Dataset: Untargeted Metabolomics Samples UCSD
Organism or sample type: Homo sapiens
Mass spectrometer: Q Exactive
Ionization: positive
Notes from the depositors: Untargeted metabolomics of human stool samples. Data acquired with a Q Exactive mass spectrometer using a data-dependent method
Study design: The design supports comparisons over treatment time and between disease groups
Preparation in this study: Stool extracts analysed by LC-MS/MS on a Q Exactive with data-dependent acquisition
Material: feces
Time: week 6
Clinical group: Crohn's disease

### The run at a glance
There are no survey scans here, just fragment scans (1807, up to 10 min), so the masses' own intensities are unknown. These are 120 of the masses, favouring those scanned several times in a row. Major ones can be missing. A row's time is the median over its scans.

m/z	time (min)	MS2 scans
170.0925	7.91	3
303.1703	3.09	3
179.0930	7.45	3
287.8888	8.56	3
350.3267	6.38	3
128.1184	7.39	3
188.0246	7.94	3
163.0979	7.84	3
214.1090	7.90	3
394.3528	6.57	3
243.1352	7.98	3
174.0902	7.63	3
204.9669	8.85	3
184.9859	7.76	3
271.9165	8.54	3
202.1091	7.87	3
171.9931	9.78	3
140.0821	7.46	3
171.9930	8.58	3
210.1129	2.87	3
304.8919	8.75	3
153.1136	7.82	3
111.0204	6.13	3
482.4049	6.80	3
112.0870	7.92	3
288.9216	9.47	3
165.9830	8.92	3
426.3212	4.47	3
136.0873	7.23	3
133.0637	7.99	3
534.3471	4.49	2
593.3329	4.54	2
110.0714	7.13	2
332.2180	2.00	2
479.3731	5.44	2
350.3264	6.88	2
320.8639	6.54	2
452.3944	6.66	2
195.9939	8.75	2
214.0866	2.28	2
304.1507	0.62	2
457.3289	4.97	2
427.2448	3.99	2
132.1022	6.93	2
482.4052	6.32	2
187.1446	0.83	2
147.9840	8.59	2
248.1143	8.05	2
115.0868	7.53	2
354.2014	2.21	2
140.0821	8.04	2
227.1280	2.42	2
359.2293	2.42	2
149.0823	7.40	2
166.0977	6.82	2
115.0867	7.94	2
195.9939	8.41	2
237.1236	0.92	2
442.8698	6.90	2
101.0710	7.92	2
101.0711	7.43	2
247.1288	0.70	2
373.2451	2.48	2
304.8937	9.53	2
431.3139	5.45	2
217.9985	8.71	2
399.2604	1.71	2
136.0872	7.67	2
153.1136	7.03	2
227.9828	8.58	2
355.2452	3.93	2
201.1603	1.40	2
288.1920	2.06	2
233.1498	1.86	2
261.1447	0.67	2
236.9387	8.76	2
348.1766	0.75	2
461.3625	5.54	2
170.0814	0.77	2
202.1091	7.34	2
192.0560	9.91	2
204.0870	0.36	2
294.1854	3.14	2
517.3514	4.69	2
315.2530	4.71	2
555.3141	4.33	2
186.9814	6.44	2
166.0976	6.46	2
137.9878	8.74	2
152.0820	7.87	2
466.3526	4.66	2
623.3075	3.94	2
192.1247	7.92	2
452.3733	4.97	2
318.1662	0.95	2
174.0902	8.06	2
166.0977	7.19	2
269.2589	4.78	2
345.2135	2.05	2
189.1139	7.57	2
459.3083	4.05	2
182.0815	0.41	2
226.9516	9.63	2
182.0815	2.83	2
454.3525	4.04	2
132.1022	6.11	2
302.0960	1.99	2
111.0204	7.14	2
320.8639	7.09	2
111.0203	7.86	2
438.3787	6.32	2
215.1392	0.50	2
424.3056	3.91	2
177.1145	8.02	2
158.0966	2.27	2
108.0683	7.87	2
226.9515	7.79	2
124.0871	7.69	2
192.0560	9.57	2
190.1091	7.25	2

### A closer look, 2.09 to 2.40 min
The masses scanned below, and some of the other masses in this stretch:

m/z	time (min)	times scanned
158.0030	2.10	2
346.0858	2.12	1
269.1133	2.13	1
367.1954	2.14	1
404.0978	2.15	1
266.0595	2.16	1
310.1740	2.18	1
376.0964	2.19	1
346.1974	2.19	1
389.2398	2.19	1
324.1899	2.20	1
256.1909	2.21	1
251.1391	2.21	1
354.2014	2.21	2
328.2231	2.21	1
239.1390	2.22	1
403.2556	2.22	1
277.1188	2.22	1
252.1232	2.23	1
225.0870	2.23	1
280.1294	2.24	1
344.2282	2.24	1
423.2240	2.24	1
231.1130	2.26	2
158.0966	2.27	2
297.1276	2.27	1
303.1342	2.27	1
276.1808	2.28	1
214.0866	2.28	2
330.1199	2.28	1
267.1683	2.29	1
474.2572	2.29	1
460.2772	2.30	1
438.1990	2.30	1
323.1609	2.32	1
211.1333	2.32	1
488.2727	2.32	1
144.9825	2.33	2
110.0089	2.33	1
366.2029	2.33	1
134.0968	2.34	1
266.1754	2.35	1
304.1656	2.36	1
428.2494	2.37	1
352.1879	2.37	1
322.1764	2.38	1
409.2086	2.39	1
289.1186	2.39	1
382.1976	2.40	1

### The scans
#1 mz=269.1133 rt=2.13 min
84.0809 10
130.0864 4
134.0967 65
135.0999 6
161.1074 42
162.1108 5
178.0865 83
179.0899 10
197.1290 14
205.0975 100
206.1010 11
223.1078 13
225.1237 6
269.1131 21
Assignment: C12H17N2O5+; most likely C12H16N2O5 as [M+H]+. No structure assigned.
Chance of each structure for C12H16N2O5 [M+H]+:
NC(CCCCn1c(C=O)ccc1C(=O)O)C(=O)O (in silico) 0.18
not listed 0.82
Assigned peaks:
m/z 84.0809 C5H10N+
m/z 134.0967 C9H12N+
m/z 161.1074 C10H13N2+
m/z 178.0865 C10H12NO2+
m/z 197.1290 C10H17N2O2+
m/z 205.0975 C11H13N2O2+
m/z 223.1078 C11H15N2O3+
m/z 225.1237 C11H17N2O3+
m/z 269.1131 C12H17N2O5+ (precursor)

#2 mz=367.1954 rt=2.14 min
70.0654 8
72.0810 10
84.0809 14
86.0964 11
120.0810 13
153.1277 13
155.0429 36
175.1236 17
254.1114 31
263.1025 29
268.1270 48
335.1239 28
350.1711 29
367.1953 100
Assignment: C15H28N4NaO5+; most likely C15H28N4O5 as [M+Na]+. No structure assigned.
Assigned peaks:
m/z 70.0654 C4H8N+
m/z 72.0810 C4H10N+
m/z 84.0809 C5H10N+
m/z 86.0964 C5H12N+
m/z 120.0810 C8H10N+
m/z 153.1277 C10H17O+
m/z 155.0429 C4H8N2NaO3+
m/z 175.1236 C11H15N2+
m/z 254.1114 C9H17N3NaO4+
m/z 268.1270 C10H19N3NaO4+
m/z 367.1953 C15H28N4NaO5+ (precursor)

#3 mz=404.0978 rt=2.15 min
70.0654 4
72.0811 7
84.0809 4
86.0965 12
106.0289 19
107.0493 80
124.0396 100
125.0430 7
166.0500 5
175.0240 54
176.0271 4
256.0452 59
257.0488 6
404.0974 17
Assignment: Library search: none. Tentative formulas, best first: C11H24N3O9P2+, score 0.16. Low-mass fragments fit 124.0396 C6H6NO2+, 107.0493 C7H7O+, 86.0965 C5H12N+, 72.0811 C4H10N+.

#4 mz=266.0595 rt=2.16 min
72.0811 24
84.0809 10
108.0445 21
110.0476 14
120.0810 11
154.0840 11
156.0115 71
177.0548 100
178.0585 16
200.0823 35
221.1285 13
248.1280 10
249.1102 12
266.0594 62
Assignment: Tentatively 5-Hydroxysulfapyridine, Nc1ccc(S(=O)(=O)Nc2ccc(O)cn2)cc1 (C11H11N3O3S, [M+H]+).
Chance of each structure for C11H11N3O3S [M+H]+:
5-Hydroxysulfapyridine, Nc1ccc(S(=O)(=O)Nc2ccc(O)cn2)cc1 0.55
Nc1ccc(S(=O)(=O)Nc2ncccc2O)cc1 (in silico) 0.09
not listed 0.36
Assigned peaks:
m/z 108.0445 C6H6NO+
m/z 110.0476 C5H6N2O+•
m/z 120.0810 C8H10N+
m/z 156.0115 C6H6NO2S+
m/z 177.0548 C10H9O3+
m/z 200.0823 C11H10N3O+
m/z 266.0594 C11H12N3O3S+ (precursor)

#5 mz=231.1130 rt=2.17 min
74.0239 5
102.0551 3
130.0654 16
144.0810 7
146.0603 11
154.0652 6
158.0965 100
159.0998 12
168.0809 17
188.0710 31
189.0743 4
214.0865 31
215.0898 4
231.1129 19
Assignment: [M+H]+, C13H14N2O2, c1ccc2[nH]c3c(c2c1)CC(C(=O)O)NC3C, Tetrahydroharman-3-carboxylic acid [level 2] Regioisomers cannot be ruled out by MS2.
Assigned peaks:
m/z 74.0239 C2H4NO2+
m/z 102.0551 C4H8NO2+
m/z 130.0654 C9H8N+ indolylmethyl (quinolinium)
m/z 144.0810 C10H10N+
m/z 146.0603 C9H8NO+
m/z 154.0652 C11H8N+
m/z 158.0965 C11H12N+
m/z 168.0809 C12H10N+
m/z 188.0710 C11H10NO2+
m/z 214.0865 C13H12NO2+
m/z 231.1129 C13H15N2O2+ (precursor)

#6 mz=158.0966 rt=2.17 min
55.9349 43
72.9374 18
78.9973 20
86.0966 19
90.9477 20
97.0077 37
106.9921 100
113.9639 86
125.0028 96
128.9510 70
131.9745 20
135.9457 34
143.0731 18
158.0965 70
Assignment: Best ion formula, uncertain: C11H12N+. May be an in-source fragment. Much of the strong signal is not assigned to this ion.

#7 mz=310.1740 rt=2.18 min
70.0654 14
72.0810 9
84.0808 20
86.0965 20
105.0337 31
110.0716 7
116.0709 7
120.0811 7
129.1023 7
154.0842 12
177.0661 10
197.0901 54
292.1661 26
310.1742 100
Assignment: C13H25N3NaO4+; most likely C13H25N3O4 as [M+Na]+. No structure assigned. A better scan would help confirm this.
Assigned peaks:
m/z 70.0654 C4H8N+
m/z 72.0810 C4H10N+
m/z 84.0808 C5H10N+
m/z 86.0965 C5H12N+
m/z 105.0337 C7H5O+
m/z 110.0716 C5H8N3+
m/z 116.0709 C5H10NO2+
m/z 120.0811 C8H10N+
m/z 129.1023 C6H13N2O+
m/z 154.0842 C6H13NNaO2+
m/z 197.0901 C7H14N2NaO3+
m/z 310.1742 C13H25N3NaO4+ (precursor)

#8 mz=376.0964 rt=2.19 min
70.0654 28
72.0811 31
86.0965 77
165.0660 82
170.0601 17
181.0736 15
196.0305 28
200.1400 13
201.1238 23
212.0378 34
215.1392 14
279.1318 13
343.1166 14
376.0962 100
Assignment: Best ion formula, uncertain: C17H18N3O5S+.
Assigned peaks:
m/z 70.0654 C4H8N+
m/z 72.0811 C4H10N+
m/z 86.0965 C5H12N+
m/z 165.0660 C8H9N2O2+
m/z 181.0736 C9H11NO3+•
m/z 212.0378 C9H10NO3S+
m/z 343.1166 C17H17N3O5+•
m/z 376.0962 C17H18N3O5S+ (precursor)

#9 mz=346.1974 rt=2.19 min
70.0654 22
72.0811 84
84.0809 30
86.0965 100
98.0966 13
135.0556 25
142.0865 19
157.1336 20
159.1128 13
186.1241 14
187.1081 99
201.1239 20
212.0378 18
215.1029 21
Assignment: C15H28N3O6+; most likely C15H27N3O6 as [M+H]+. No structure assigned. Likely class: Polypeptides.
Chance of each structure for C15H27N3O6 [M+H]+:
Asp-Val-Leu, CC(C)CC(NC(=O)C(NC(=O)C(N)CC(=O)O)C(C)C)C(=O)O 0.28
Asp-Val-Ile, CCC(C)C(NC(=O)C(NC(=O)C(N)CC(=O)O)C(C)C)C(=O)O 0.12
not listed 0.60
Assigned peaks:
m/z 70.0654 C4H8N+
m/z 72.0811 C4H10N+
m/z 84.0809 C5H10N+
m/z 86.0965 C5H12N+
m/z 98.0966 C6H12N+
m/z 135.0556 C7H7N2O+
m/z 142.0865 C7H12NO2+
m/z 157.1336 C8H17N2O+
m/z 159.1128 C7H15N2O2+
m/z 186.1241 C8H16N3O2+
m/z 187.1081 C8H15N2O3+
m/z 201.1239 C9H17N2O3+
m/z 215.1029 C9H15N2O4+

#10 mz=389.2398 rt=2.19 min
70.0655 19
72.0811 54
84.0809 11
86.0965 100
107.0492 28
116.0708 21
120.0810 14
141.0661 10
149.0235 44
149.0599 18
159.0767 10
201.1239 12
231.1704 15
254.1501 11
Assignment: C17H33N4O6+; most likely C17H32N4O6 as [M+H]+. No structure assigned.
Assigned peaks:
m/z 70.0655 C4H8N+
m/z 72.0811 C4H10N+
m/z 84.0809 C5H10N+
m/z 86.0965 C5H12N+
m/z 107.0492 C7H7O+
m/z 116.0708 C5H10NO2+
m/z 120.0810 C8H10N+
m/z 141.0661 C6H9N2O2+
m/z 149.0235 C8H5O3+
m/z 149.0599 C9H9O2+
m/z 159.0767 C6H11N2O3+
m/z 201.1239 C9H17N2O3+
m/z 231.1704 C11H23N2O3+
m/z 254.1501 C12H20N3O3+

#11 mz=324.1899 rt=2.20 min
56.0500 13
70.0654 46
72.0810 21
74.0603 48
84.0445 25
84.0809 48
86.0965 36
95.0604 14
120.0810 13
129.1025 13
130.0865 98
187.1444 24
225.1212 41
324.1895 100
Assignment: C14H27N3NaO4+; most likely C14H27N3O4 as [M+Na]+. No structure assigned.
Assigned peaks:
m/z 56.0500 C3H6N+
m/z 70.0654 C4H8N+
m/z 72.0810 C4H10N+
m/z 74.0603 C3H8NO+
m/z 84.0445 C4H6NO+
m/z 84.0809 C5H10N+
m/z 86.0965 C5H12N+
m/z 95.0604 C5H7N2+
m/z 120.0810 C8H10N+
m/z 129.1025 C6H13N2O+
m/z 130.0865 C6H12NO2+
m/z 187.1444 C9H19N2O2+
m/z 225.1212 C9H18N2NaO3+
m/z 324.1895 C14H27N3NaO4+ (precursor)

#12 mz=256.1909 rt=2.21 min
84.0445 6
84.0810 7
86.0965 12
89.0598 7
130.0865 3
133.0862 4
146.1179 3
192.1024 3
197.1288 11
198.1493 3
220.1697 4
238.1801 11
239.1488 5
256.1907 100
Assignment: C14H26NO3+; most likely C14H25NO3 as [M+H]+. No structure assigned.
Assigned peaks:
m/z 84.0445 C4H6NO+
m/z 84.0810 C5H10N+
m/z 86.0965 C5H12N+
m/z 130.0865 C6H12NO2+
m/z 146.1179 C7H16NO2+
m/z 198.1493 C11H20NO2+
m/z 220.1697 C14H22NO+
m/z 238.1801 C14H24NO2+
m/z 256.1907 C14H26NO3+ (precursor)

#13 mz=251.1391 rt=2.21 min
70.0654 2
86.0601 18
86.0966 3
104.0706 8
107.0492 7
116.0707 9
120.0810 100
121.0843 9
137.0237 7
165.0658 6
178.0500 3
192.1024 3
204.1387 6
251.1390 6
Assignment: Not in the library, but it fragments like Phenylalanylisoleucine (CCC(C)C(NC(=O)C(N)Cc1ccccc1)C(=O)O) offset by -28.0313 = -C2H4. Ion C13H19N2O3+, neutral C13H18N2O3. The scaffold is a hypothesis.
Assigned peaks:
m/z 86.0966 C5H12N+
m/z 104.0706 C4H10NO2+
m/z 107.0492 C7H7O+
m/z 120.0810 C8H10N+
m/z 251.1390 C13H19N2O3+ (precursor)

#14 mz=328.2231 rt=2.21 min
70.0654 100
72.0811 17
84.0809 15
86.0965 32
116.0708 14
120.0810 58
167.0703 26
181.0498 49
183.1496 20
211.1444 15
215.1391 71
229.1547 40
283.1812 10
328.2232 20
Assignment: C16H30N3O4+; most likely C16H29N3O4 as [M+H]+. No structure assigned. Likely class: Carboxylic acids and derivatives.
Chance of each structure for C16H29N3O4 [M+H]+:
Ile-Val-Pro, CCC(C)C(N)C(=O)NC(C(=O)N1CCCC1C(=O)O)C(C)C 0.09
Ile-Pro-Val, CCC(C)C(N)C(=O)N1CCCC1C(=O)NC(C(=O)O)C(C)C 0.07
Val-Ile-Pro, CCC(C)C(NC(=O)C(N)C(C)C)C(=O)N1CCCC1C(=O)O 0.03
not listed 0.81
Assigned peaks:
m/z 70.0654 C4H8N+
m/z 72.0811 C4H10N+
m/z 84.0809 C5H10N+
m/z 86.0965 C5H12N+
m/z 116.0708 C5H10NO2+
m/z 120.0810 C8H10N+
m/z 167.0703 C9H11O3+
m/z 183.1496 C10H19N2O+
m/z 211.1444 C11H19N2O2+
m/z 215.1391 C10H19N2O3+
m/z 229.1547 C11H21N2O3+
m/z 328.2232 C16H30N3O4+ (precursor)

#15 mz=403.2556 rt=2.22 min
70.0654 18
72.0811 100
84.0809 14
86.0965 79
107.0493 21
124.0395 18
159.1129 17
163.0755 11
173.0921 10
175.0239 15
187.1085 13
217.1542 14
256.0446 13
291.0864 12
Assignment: C18H35N4O6+; most likely C18H34N4O6 as [M+H]+. No structure assigned.
Assigned peaks:
m/z 70.0654 C4H8N+
m/z 72.0811 C4H10N+
m/z 84.0809 C5H10N+
m/z 86.0965 C5H12N+
m/z 107.0493 C7H7O+
m/z 124.0395 C6H6NO2+
m/z 159.1129 C7H15N2O2+
m/z 163.0755 C10H11O2+
m/z 173.0921 C7H13N2O3+
m/z 175.0239 C6H7O6+
m/z 187.1085 C8H15N2O3+
m/z 217.1542 C10H21N2O3+

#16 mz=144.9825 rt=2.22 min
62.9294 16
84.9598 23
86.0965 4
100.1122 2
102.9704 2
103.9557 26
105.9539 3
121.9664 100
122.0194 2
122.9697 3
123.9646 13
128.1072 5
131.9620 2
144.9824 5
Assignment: Reads as inorganic or metal-containing ion.

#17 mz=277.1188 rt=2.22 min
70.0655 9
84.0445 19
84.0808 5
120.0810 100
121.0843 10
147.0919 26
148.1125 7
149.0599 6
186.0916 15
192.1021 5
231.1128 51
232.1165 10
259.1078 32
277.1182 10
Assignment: [M+H]+ of C14H16N2O4; a weak lead is 3-(5-benzyl-3,6-dioxopiperazin-2-yl)propanoic acid, O=C(O)CCC1NC(=O)C(Cc2ccccc2)NC1=O or something close to it. Likely class: Carboxylic acids and derivatives.
Assigned peaks:
m/z 70.0655 C4H8N+
m/z 84.0445 C4H6NO+
m/z 84.0808 C5H10N+
m/z 120.0810 C8H10N+
m/z 147.0919 C9H11N2+
m/z 148.1125 C10H14N+
m/z 149.0599 C9H9O2+
m/z 186.0916 C12H12NO+
m/z 192.1021 C11H14NO2+
m/z 231.1128 C13H15N2O2+
m/z 259.1078 C14H15N2O3+
m/z 277.1182 C14H17N2O4+ (precursor)

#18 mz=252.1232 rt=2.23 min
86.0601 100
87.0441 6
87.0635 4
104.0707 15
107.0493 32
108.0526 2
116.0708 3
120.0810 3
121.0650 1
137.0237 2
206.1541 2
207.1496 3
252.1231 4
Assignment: C13H18NO4+; most likely C13H17NO4 as [M+H]+. No structure assigned.
Chance of each structure for C13H17NO4 [M+H]+:
O=C(O)CCCNC(=O)CCc1ccc(O)cc1 (in silico) 0.21
not listed 0.79
Assigned peaks:
m/z 86.0601 C4H8NO+
m/z 87.0441 C4H7O2+
m/z 104.0707 C4H10NO2+
m/z 107.0493 C7H7O+
m/z 252.1231 C13H18NO4+ (precursor)

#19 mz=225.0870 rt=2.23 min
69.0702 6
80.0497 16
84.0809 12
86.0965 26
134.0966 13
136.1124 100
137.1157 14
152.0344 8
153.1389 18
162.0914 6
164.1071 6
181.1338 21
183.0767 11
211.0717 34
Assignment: Composition C10H13N2O4+; not identified further. A better scan would help confirm this. Much of the strong signal is not assigned to this ion.

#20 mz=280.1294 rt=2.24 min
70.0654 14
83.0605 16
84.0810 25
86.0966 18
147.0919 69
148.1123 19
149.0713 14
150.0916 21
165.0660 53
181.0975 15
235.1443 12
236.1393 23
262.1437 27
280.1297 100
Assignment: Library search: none. No formula scored well. Losses from the precursor: CO2 to 236.1393. Low-mass fragments fit 150.0916 C9H12NO+, 148.1123 C10H14N+, 147.0919 C9H11N2+, 86.0966 C5H12N+, 84.0810 C5H10N+, 83.0605 C4H7N2+, 70.0654 C4H8N+. Commonly read as 86.0966 (leucine or isoleucine immonium), 84.0810 (lysine or pipecolate immonium), 70.0654 (proline immonium), though other structures fit.

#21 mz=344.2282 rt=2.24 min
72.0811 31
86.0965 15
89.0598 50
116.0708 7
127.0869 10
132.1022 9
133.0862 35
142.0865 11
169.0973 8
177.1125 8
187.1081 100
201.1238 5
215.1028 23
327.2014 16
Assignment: Composition C14H34NO8+; not identified further. A better scan would help confirm this.
Assigned peaks:
m/z 89.0598 C4H9O2+
m/z 133.0862 C6H13O3+
m/z 177.1125 C8H17O4+
m/z 327.2014 C14H31O8+

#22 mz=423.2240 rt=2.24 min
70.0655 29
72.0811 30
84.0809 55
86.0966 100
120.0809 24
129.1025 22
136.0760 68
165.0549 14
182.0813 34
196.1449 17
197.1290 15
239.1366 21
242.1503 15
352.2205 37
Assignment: [M+H]+ of C20H30N4O6; a weak lead is Gln-Leu-Tyr, CC(C)CC(NC(=O)C(N)CCC(N)=O)C(=O)NC(Cc1ccc(O)cc1)C(=O)O or something close to it.
Assigned peaks:
m/z 70.0655 C4H8N+
m/z 72.0811 C4H10N+
m/z 84.0809 C5H10N+
m/z 86.0966 C5H12N+
m/z 120.0809 C8H10N+
m/z 129.1025 C6H13N2O+
m/z 136.0760 C8H10NO+
m/z 165.0549 C9H9O3+
m/z 182.0813 C9H12NO3+
m/z 196.1449 C10H18N3O+
m/z 197.1290 C10H17N2O2+
m/z 242.1503 C11H20N3O3+

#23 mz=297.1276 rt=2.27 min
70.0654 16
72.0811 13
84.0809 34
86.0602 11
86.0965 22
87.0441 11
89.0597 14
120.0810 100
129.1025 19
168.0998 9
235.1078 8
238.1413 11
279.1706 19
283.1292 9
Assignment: [M+H]+ of C14H20N2O3S; a weak lead is H-Phe-Met-OH, CSCCC(NC(=O)C(N)Cc1ccccc1)C(=O)O or something close to it. A better scan would help confirm this.
Chance of each structure for C14H20N2O3S [M+H]+:
H-Phe-Met-OH, CSCCC(NC(=O)C(N)Cc1ccccc1)C(=O)O 0.36
not listed 0.64
Assigned peaks:
m/z 70.0654 C4H8N+
m/z 72.0811 C4H10N+
m/z 84.0809 C5H10N+
m/z 86.0602 C4H8NO+
m/z 86.0965 C5H12N+
m/z 87.0441 C4H7O2+
m/z 120.0810 C8H10N+
m/z 129.1025 C6H13N2O+
m/z 235.1078 C12H15N2O3+

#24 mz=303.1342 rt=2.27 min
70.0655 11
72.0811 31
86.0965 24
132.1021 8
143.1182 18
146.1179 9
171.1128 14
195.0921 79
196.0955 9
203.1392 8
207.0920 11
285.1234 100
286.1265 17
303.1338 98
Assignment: Tentatively Aspergillspin B, OCC(O)C(O)CC(O)c1nccc2c1[nH]c1ccccc12 (C16H18N2O4, [M+H]+).
Chance of each structure for C16H18N2O4 [M+H]+:
Aspergillspin B, OCC(O)C(O)CC(O)c1nccc2c1[nH]c1ccccc12 0.52
not listed 0.48
Assigned peaks:
m/z 70.0655 C4H8N+
m/z 72.0811 C4H10N+
m/z 86.0965 C5H12N+
m/z 132.1021 C6H14NO2+
m/z 171.1128 C8H15N2O2+
m/z 195.0921 C13H11N2+
m/z 207.0920 C14H11N2+
m/z 285.1234 C16H17N2O3+
m/z 303.1338 C16H19N2O4+ (precursor)

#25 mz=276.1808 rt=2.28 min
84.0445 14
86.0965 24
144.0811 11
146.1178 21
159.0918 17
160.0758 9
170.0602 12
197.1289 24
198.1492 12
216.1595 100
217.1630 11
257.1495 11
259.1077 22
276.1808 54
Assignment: C13H26NO5+; most likely C13H25NO5 as [M+H]+. No structure assigned.
Assigned peaks:
m/z 84.0445 C4H6NO+
m/z 86.0965 C5H12N+
m/z 144.0811 C10H10N+
m/z 146.1178 C7H16NO2+
m/z 160.0758 C10H10NO+
m/z 198.1492 C11H20NO2+
m/z 216.1595 C11H22NO3+
m/z 276.1808 C13H26NO5+ (precursor)

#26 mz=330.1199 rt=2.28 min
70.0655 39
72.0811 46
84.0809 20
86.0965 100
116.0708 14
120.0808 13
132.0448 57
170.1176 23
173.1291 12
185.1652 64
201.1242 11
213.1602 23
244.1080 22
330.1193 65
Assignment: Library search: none. No formula scored well. Low-mass fragments fit 170.1176 C9H16NO2+, 120.0808 C8H10N+, 116.0708 C5H10NO2+, 86.0965 C5H12N+, 84.0809 C5H10N+, 72.0811 C4H10N+, 70.0655 C4H8N+. Commonly read as 86.0965 (leucine or isoleucine immonium), 84.0809 (lysine or pipecolate immonium), 70.0655 (proline immonium), though other structures fit.

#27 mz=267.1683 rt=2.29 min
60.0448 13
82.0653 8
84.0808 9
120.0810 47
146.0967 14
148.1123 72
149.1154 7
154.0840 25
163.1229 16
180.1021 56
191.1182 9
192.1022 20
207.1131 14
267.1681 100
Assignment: C12H24N2NaO3+; most likely C12H24N2O3 as [M+Na]+. No structure assigned.
Chance of each structure for C12H24N2O3 [M+Na]+:
Leucylleucine, CC(C)CC(N)C(=O)NC(CC(C)C)C(=O)O 0.14
H-Ile-Leu-OH, CCC(C)C(N)C(=O)NC(CC(C)C)C(=O)O 0.10
Isoleucylisoleucine, CCC(C)C(N)C(=O)NC(C(=O)O)C(C)CC 0.06
H-Leu-Ile-OH, CCC(C)C(NC(=O)C(N)CC(C)C)C(=O)O 0.03
not listed 0.67
Assigned peaks:
m/z 60.0448 C2H6NO+
m/z 82.0653 C5H8N+
m/z 84.0808 C5H10N+
m/z 120.0810 C8H10N+
m/z 146.0967 C10H12N+
m/z 148.1123 C10H14N+
m/z 154.0840 C6H13NNaO2+
m/z 163.1229 C10H15N2+
m/z 180.1021 C10H14NO2+
m/z 267.1681 C12H24N2NaO3+ (precursor)

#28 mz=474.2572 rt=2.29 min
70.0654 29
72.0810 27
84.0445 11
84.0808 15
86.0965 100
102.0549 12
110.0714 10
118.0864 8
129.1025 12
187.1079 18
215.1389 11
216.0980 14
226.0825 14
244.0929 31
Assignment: C20H36N5O8+; most likely C20H35N5O8 as [M+H]+. No structure assigned. A better scan would help confirm this.
Assigned peaks:
m/z 70.0654 C4H8N+
m/z 72.0810 C4H10N+
m/z 84.0445 C4H6NO+
m/z 84.0808 C5H10N+
m/z 86.0965 C5H12N+
m/z 102.0549 C4H8NO2+
m/z 110.0714 C5H8N3+
m/z 118.0864 C5H12NO2+
m/z 129.1025 C6H13N2O+
m/z 187.1079 C8H15N2O3+
m/z 215.1389 C10H19N2O3+
m/z 216.0980 C8H14N3O4+
m/z 226.0825 C9H12N3O4+
m/z 244.0929 C9H14N3O5+

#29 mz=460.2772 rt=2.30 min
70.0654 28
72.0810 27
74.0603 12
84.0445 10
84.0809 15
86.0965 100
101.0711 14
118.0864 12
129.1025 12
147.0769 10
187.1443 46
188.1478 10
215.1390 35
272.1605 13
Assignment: C20H38N5O7+; most likely C20H37N5O7 as [M+H]+. No structure assigned. A better scan would help confirm this.
Assigned peaks:
m/z 70.0654 C4H8N+
m/z 72.0810 C4H10N+
m/z 74.0603 C3H8NO+
m/z 84.0445 C4H6NO+
m/z 84.0809 C5H10N+
m/z 86.0965 C5H12N+
m/z 101.0711 C4H9N2O+
m/z 118.0864 C5H12NO2+
m/z 129.1025 C6H13N2O+
m/z 147.0769 C5H11N2O3+
m/z 187.1443 C9H19N2O2+
m/z 215.1390 C10H19N2O3+
m/z 272.1605 C12H22N3O4+

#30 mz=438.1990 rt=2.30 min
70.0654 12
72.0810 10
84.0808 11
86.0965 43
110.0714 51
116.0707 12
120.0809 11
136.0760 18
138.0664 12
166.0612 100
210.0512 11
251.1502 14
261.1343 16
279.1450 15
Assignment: C19H28N5O7+; most likely C19H27N5O7 as [M+H]+. No structure assigned.
Assigned peaks:
m/z 70.0654 C4H8N+
m/z 72.0810 C4H10N+
m/z 84.0808 C5H10N+
m/z 86.0965 C5H12N+
m/z 110.0714 C5H8N3+
m/z 116.0707 C5H10NO2+
m/z 120.0809 C8H10N+
m/z 136.0760 C8H10NO+
m/z 138.0664 C6H8N3O+
m/z 166.0612 C7H8N3O2+
m/z 210.0512 C8H8N3O4+

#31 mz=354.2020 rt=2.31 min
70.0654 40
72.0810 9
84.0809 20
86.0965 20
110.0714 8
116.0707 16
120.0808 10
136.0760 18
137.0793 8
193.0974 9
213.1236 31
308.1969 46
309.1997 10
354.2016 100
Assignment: Best ion formula, uncertain: C17H28N3O5+. Another ion of the same compound would help confirm this.
Assigned peaks:
m/z 70.0654 C4H8N+
m/z 72.0810 C4H10N+
m/z 84.0809 C5H10N+
m/z 86.0965 C5H12N+
m/z 110.0714 C5H8N3+
m/z 116.0707 C5H10NO2+
m/z 120.0808 C8H10N+
m/z 136.0760 C8H10NO+
m/z 193.0974 C10H13N2O2+
m/z 213.1236 C10H17N2O3+
m/z 308.1969 C16H26N3O3+
m/z 354.2016 C17H28N3O5+ (precursor)

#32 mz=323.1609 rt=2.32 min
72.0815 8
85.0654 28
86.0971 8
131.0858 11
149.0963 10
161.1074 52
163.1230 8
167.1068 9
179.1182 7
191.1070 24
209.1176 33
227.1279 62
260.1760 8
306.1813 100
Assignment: Best ion formula, uncertain: C16H23N2O5+. A better scan would help confirm this.
Assigned peaks:
m/z 72.0815 C4H10N+
m/z 85.0654 C5H9O+
m/z 86.0971 C5H12N+
m/z 131.0858 C10H11+
m/z 149.0963 C10H13O+
m/z 161.1074 C10H13N2+
m/z 163.1230 C10H15N2+
m/z 167.1068 C10H15O2+
m/z 179.1182 C10H15N2O+
m/z 191.1070 C12H15O2+
m/z 209.1176 C12H17O3+
m/z 227.1279 C12H19O4+

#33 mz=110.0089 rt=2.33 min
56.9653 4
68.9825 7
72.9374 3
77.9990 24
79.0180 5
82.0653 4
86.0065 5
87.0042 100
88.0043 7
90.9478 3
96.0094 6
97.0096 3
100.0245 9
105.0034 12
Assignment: Likely magnesium adduct ion: MgC3H4NO2+.

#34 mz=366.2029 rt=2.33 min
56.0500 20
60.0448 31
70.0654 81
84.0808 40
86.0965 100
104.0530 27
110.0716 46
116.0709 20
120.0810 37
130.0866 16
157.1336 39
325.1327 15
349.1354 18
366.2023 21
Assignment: [M+H]+ of C18H27N3O5; a weak lead is Leu-Ala-Tyr, CC(C)CC(N)C(=O)NC(C)C(=O)NC(Cc1ccc(O)cc1)C(=O)O or something close to it.
Assigned peaks:
m/z 56.0500 C3H6N+
m/z 60.0448 C2H6NO+
m/z 70.0654 C4H8N+
m/z 84.0808 C5H10N+
m/z 86.0965 C5H12N+
m/z 110.0716 C5H8N3+
m/z 116.0709 C5H10NO2+
m/z 120.0810 C8H10N+
m/z 130.0866 C6H12NO2+
m/z 157.1336 C8H17N2O+
m/z 366.2023 C18H28N3O5+ (precursor)

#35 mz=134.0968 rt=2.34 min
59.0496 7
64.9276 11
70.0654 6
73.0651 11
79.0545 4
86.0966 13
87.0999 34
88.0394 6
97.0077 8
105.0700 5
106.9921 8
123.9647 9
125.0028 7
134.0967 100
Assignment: Best ion formula, uncertain: C9H12N+. The call may need more than this one scan.

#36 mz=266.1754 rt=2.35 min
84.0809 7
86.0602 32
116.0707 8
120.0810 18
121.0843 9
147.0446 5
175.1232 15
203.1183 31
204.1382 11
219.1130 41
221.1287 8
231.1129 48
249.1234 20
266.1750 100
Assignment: Best ion formula, uncertain: C15H24NO3+. A better scan would help confirm this.

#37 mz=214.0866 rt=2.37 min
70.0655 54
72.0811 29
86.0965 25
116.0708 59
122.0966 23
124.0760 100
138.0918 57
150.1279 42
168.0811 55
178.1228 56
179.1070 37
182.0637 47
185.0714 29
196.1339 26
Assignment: Elutes with scan 5, and the two masses fit one molecule, C13H14N2O2, as [M+H]+ there and [M+H-NH3]+ here. So this ion is probably C13H12NO2+.

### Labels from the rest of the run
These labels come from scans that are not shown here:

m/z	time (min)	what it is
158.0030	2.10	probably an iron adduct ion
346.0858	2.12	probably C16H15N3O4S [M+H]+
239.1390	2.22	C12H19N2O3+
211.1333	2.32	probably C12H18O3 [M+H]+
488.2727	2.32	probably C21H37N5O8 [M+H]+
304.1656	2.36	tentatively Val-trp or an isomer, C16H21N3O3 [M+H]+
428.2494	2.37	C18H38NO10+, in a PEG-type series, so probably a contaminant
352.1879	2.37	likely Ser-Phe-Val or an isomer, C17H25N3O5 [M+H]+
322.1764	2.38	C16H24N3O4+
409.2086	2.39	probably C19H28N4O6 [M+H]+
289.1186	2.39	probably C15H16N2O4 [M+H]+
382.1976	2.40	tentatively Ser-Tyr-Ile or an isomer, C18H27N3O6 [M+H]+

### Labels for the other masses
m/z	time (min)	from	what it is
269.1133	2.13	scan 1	probably C12H16N2O5 [M+H]+
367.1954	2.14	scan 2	probably C15H28N4O5 [M+Na]+
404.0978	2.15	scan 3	no label
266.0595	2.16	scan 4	tentatively 5-Hydroxysulfapyridine, C11H11N3O3S [M+H]+
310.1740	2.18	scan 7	probably C13H25N3O4 [M+Na]+
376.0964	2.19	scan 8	tentatively C17H18N3O5S+
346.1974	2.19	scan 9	probably C15H27N3O6 [M+H]+
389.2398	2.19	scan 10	probably C17H32N4O6 [M+H]+
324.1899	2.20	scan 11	probably C14H27N3O4 [M+Na]+
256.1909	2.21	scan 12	probably C14H25NO3 [M+H]+
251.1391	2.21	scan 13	C13H19N2O3+
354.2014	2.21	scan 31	tentatively C17H28N3O5+
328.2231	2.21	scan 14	probably C16H29N3O4 [M+H]+
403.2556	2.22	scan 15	probably C18H34N4O6 [M+H]+
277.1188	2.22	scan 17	tentatively 3-(5-benzyl-3,6-dioxopiperazin-2-yl)propanoic acid or an isomer, C14H16N2O4 [M+H]+
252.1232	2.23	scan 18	probably C13H17NO4 [M+H]+
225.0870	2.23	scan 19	probably C10H13N2O4+ (the spectrum may be mixed)
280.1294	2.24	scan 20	no label
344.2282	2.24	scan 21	probably C14H34NO8+
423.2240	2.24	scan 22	tentatively Gln-Leu-Tyr or an isomer, C20H30N4O6 [M+H]+
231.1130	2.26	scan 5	putatively Tetrahydroharman-3-carboxylic acid, C13H14N2O2 [M+H]+
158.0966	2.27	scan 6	tentatively C11H12N+ (the spectrum may be mixed)
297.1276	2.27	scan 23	tentatively H-Phe-Met-OH or an isomer, C14H20N2O3S [M+H]+
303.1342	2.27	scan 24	tentatively Aspergillspin B, C16H18N2O4 [M+H]+
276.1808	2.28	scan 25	probably C13H25NO5 [M+H]+
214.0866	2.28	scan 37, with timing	probably [M+H-NH3]+ of the molecule that gives 231.1130 (putatively Tetrahydroharman-3-carboxylic acid)
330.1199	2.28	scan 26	no label
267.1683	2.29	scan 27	probably C12H24N2O3 [M+Na]+
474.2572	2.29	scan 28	probably C20H35N5O8 [M+H]+
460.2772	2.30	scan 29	probably C20H37N5O7 [M+H]+
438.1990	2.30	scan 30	probably C19H27N5O7 [M+H]+
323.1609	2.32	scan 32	tentatively C16H23N2O5+
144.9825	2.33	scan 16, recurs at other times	probably an inorganic or metal-containing ion (perhaps background, or a peak's tail)
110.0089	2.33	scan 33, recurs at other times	probably a magnesium adduct ion (perhaps background, or a peak's tail)
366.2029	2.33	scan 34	tentatively Leu-Ala-Tyr or an isomer, C18H27N3O5 [M+H]+
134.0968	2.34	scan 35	tentatively C9H12N+
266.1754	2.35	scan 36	tentatively C15H24NO3+

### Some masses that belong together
- At 2.26 min, 2 masses probably come from one molecule, putatively Tetrahydroharman-3-carboxylic acid (C13H14N2O2): 231.1130 [M+H]+ and 214.0866 [M+H-NH3]+.